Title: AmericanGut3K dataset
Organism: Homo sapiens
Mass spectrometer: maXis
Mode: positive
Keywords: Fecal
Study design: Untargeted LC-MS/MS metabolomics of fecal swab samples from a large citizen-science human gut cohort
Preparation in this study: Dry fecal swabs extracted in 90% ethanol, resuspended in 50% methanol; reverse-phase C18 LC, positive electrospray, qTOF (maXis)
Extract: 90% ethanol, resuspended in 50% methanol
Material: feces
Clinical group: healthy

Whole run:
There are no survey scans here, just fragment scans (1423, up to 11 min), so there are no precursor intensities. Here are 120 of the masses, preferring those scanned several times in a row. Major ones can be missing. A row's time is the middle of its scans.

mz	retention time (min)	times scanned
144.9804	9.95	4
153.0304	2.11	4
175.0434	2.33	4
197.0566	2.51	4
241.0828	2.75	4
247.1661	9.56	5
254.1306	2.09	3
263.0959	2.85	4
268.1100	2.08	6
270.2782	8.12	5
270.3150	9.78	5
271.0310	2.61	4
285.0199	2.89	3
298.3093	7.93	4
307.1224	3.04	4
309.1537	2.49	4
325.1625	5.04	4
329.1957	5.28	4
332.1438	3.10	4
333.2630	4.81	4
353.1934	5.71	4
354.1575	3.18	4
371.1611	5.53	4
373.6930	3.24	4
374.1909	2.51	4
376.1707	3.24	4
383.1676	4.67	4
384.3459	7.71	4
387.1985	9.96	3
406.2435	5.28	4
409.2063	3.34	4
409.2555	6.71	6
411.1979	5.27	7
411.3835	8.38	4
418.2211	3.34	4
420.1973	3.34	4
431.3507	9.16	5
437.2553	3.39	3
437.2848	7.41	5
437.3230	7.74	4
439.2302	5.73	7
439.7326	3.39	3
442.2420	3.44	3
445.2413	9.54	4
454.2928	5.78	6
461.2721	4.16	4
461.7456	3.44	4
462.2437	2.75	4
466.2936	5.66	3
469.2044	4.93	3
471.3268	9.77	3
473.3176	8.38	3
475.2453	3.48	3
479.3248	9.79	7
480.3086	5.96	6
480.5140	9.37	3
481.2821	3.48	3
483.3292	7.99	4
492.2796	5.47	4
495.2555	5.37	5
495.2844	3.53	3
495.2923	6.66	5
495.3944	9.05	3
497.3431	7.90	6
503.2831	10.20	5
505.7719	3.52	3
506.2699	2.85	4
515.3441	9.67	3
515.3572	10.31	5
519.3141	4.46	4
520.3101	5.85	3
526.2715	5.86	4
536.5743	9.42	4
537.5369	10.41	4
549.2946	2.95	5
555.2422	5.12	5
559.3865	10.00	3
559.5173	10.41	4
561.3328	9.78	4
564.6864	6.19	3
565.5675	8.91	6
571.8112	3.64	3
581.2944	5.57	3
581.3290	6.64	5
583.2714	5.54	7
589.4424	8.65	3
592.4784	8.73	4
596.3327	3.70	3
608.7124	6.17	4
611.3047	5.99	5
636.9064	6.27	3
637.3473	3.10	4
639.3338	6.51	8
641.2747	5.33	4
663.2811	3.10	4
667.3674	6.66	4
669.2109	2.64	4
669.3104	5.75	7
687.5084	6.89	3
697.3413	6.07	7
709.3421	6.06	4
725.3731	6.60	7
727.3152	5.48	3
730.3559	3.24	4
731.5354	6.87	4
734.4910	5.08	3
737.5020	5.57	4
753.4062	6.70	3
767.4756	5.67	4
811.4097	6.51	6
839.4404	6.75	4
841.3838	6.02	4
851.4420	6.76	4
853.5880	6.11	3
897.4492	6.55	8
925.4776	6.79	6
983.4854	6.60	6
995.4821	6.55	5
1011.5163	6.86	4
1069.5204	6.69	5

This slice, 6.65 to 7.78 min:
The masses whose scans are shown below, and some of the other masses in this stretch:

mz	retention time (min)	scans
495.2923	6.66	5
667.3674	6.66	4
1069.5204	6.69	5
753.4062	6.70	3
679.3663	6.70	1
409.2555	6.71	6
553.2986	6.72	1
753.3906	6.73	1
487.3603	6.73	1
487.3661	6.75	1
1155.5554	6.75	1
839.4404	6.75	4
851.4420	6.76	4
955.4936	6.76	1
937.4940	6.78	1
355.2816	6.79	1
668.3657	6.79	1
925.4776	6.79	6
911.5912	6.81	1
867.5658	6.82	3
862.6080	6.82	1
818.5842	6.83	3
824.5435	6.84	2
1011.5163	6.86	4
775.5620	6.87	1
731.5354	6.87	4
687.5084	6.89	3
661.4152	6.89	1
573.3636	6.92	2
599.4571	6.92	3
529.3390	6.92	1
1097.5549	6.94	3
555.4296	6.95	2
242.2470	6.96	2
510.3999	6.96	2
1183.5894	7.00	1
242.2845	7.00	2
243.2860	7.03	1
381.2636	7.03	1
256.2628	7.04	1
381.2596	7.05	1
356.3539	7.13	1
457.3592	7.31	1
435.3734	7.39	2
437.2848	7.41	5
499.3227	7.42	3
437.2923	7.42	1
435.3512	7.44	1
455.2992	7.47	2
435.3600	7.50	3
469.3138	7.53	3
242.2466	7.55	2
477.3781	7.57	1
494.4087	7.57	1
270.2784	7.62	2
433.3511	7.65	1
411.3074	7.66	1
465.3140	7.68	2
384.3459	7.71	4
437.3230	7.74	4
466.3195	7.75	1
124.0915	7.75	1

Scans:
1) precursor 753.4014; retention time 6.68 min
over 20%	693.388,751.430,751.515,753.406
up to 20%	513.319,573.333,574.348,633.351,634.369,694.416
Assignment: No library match. Formula: undetermined.

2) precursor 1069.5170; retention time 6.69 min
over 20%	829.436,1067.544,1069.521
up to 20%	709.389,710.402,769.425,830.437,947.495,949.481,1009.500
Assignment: Tentative composition C51H82NaO22+.
Peaks:
709.389 = C39H58NaO10+
769.425 = C36H65O17+
1069.521 = precursor

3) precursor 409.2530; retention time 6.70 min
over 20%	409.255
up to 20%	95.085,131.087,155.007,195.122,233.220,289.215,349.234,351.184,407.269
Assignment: Tentative composition C21H38NaO6+. A better scan would help confirm this.

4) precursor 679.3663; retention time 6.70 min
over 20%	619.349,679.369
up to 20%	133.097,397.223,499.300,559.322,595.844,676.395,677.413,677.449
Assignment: Tentative composition C34H56NaO12+.

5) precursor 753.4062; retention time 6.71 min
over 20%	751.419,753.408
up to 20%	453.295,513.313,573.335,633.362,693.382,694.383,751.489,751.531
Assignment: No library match. Formula: undetermined. Neutral losses: C2H4O2 to 693.382.

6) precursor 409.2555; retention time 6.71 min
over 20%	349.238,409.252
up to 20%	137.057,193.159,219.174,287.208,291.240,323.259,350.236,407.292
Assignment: Tentative composition C21H38NaO6+. A better scan would help confirm this.

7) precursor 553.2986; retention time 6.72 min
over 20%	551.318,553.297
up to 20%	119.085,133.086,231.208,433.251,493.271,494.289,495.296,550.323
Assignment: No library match. Formula: undetermined. By mass alone: 133.086 C6H13O3+, 119.085 C9H11+. Commonly read as 133.086 (polyethylene glycol unit), though other structures fit.

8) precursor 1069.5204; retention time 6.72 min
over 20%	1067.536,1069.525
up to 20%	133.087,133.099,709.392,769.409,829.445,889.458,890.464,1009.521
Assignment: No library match. Formula: undetermined. Neutral losses: C6H12O6 to 889.458. By mass alone: 133.087 C6H13O3+. Commonly read as 133.087 (polyethylene glycol unit), though other structures fit.

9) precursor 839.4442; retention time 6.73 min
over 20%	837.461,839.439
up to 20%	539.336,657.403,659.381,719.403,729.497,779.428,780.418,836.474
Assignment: Tentative composition C41H68NaO16+. A better scan would help confirm this.

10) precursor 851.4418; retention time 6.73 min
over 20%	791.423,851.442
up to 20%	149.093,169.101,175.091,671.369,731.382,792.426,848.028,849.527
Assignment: Tentative composition C42H68NaO16+. A better scan would help confirm this.
Peaks:
149.093 = C8H14NaO+
169.101 = C13H13+
791.423 = C42H63O14+
851.442 = precursor

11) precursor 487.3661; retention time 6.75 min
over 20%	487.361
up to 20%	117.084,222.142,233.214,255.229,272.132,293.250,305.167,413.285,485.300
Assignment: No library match. Formula: undetermined.

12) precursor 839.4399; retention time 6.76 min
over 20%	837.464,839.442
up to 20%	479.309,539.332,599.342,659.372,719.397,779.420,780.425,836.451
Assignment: Tentative composition C41H68NaO16+. A better scan would help confirm this.

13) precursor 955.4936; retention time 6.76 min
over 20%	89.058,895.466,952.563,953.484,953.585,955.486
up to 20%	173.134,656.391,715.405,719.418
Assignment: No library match. Formula: undetermined.

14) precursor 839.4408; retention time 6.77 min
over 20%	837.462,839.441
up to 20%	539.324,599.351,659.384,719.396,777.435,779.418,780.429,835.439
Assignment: Tentative composition C41H68NaO16+. A better scan would help confirm this.

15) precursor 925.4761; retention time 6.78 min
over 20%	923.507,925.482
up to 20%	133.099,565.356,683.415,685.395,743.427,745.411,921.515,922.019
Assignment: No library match. Formula: undetermined. Neutral losses: C6H12O6 to 745.411.

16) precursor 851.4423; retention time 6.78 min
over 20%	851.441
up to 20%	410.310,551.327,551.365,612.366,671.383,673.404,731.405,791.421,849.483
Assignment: Tentative composition C42H68NaO16+. A better scan would help confirm this.

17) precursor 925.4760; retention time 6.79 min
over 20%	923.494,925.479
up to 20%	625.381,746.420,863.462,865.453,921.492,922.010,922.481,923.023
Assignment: Tentative composition C45H74NaO18+.

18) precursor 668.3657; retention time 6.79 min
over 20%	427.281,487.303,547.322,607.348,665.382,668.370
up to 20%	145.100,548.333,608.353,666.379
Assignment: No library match. Formula: undetermined. By mass alone: 145.100 C11H13+.

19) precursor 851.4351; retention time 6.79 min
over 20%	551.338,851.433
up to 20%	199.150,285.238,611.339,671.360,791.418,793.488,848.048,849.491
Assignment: Tentative composition C42H68NaO16+. A better scan would help confirm this.
Peaks:
551.338 = C25H52NaO11+
851.433 = precursor

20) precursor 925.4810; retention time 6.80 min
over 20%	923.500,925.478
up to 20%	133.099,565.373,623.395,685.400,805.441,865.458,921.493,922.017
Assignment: Tentative composition C45H74NaO18+. A better scan would help confirm this.

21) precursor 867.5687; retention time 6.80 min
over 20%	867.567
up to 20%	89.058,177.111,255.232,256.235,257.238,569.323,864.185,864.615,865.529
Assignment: Tentative composition C42H84NaO16+. This ion alone may not settle the call.

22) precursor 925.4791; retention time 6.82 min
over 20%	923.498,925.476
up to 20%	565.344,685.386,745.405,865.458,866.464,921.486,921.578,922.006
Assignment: Tentative composition C45H74NaO18+. A better scan would help confirm this.

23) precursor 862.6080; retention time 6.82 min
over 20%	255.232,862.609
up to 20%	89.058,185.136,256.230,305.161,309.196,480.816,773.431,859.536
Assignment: [M+NH4]+ of C42H84O16; probably CCCCCCCCCCCCCC(=O)OCCOCCOCCOCCOCCOCCOCCOCCOCCOCCOCCOCCOCCOCCO or a near isomer. Class: Fatty Acyls. A better scan would help confirm this.
Peaks:
255.232 = C16H31O2+
305.161 = C17H23NO4+•
862.609 = precursor

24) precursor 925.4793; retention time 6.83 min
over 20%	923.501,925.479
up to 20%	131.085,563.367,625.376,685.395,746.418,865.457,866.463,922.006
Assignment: Tentative composition C45H74NaO18+. A better scan would help confirm this.
Peaks:
131.085 = C10H11+
563.367 = C34H52NaO5+
746.418 = C39H63NaO12+•
925.479 = precursor

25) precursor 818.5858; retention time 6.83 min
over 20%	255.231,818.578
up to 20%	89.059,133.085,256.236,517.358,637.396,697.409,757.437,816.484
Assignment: [M+NH4]+ of C40H80O15; probably CCCCCCCCCCCCCC(=O)OCCOCCOCCOCCOCCOCCOCCOCCOCCOCCOCCOCCOCCO or a near isomer. A better scan would help confirm this.
Peaks:
89.059 = C4H9O2+
255.231 = C16H31O2+
818.578 = precursor

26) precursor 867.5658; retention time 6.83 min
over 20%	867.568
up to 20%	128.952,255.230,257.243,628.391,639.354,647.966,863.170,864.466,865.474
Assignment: Elutes with scan 23, and together they fit one molecule, C42H84O16, as [M+NH4]+ there and [M+Na]+ here. The ion is then C42H84NaO16+.

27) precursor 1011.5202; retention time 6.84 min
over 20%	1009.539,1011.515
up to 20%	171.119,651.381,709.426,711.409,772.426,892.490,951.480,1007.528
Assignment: Tentative composition C49H80NaO20+. A better scan would help confirm this.

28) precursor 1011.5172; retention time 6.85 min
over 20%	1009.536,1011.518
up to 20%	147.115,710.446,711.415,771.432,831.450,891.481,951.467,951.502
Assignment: Tentative composition C49H80NaO20+. A better scan would help confirm this.
Peaks:
831.450 = C43H68NaO14+
1011.518 = precursor

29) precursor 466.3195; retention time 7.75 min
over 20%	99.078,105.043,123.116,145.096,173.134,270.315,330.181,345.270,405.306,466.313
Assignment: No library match. Formula: undetermined. By mass alone: 145.096 C6H13N2O2+, 123.116 C9H15+.

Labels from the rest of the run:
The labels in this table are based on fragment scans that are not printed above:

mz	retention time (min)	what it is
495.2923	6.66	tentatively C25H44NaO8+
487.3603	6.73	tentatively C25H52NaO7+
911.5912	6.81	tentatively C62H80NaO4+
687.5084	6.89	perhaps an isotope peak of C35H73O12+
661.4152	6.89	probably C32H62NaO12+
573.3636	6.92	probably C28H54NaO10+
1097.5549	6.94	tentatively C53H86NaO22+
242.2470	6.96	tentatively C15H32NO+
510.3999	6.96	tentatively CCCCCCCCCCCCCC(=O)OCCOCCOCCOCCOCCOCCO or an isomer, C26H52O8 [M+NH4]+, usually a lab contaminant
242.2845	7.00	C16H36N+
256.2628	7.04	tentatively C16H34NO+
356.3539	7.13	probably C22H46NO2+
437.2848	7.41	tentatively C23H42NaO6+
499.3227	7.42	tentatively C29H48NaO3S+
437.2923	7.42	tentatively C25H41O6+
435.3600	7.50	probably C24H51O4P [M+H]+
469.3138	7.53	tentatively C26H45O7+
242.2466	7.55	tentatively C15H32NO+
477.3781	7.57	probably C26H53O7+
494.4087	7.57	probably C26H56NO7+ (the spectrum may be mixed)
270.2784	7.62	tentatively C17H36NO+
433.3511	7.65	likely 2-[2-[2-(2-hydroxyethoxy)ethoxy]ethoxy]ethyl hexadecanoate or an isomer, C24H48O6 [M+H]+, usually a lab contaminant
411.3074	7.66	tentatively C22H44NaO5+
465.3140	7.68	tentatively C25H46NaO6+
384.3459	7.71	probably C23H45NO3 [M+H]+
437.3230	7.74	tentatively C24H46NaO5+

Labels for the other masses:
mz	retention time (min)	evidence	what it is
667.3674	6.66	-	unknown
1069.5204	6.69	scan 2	tentatively C51H82NaO22+
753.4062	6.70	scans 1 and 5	unknown
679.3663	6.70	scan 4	tentatively C34H56NaO12+
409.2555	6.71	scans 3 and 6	tentatively C21H38NaO6+
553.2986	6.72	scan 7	unknown
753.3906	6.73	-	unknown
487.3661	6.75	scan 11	unknown
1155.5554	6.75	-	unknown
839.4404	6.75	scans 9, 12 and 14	tentatively C41H68NaO16+
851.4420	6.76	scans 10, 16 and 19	tentatively C42H68NaO16+
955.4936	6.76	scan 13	unknown
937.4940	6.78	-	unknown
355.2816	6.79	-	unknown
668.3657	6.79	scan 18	unknown
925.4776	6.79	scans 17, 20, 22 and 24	tentatively C45H74NaO18+
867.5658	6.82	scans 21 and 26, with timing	probably [M+Na]+ of the molecule that gives 862.6080 (C42H84O16), usually a lab contaminant
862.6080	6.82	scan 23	likely CCCCCCCCCCCCCC(=O)OCCOCCOCCOCCOCCOCCOCCOCCOCCOCCOCCOCCOCCOCCO or an isomer, C42H84O16 [M+NH4]+, usually a lab contaminant
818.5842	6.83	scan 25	likely CCCCCCCCCCCCCC(=O)OCCOCCOCCOCCOCCOCCOCCOCCOCCOCCOCCOCCOCCO or an isomer, C40H80O15 [M+NH4]+, usually a lab contaminant
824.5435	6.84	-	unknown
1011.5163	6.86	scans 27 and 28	tentatively C49H80NaO20+
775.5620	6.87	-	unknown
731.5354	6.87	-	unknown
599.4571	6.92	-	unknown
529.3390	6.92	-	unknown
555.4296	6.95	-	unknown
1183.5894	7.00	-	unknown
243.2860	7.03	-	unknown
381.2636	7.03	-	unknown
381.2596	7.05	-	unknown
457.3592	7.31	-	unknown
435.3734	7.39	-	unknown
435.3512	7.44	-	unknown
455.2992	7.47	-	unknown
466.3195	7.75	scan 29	unknown
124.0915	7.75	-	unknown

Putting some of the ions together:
- At 6.82 min, 2 masses probably come from one molecule, likely CCCCCCCCCCCCCC(=O)OCCOCCOCCOCCOCCOCCOCCOCCOCCOCCOCCOCCOCCOCCO or an isomer (C42H84O16), usually a lab contaminant: 862.6080 [M+NH4]+ and 867.5658 [M+Na]+.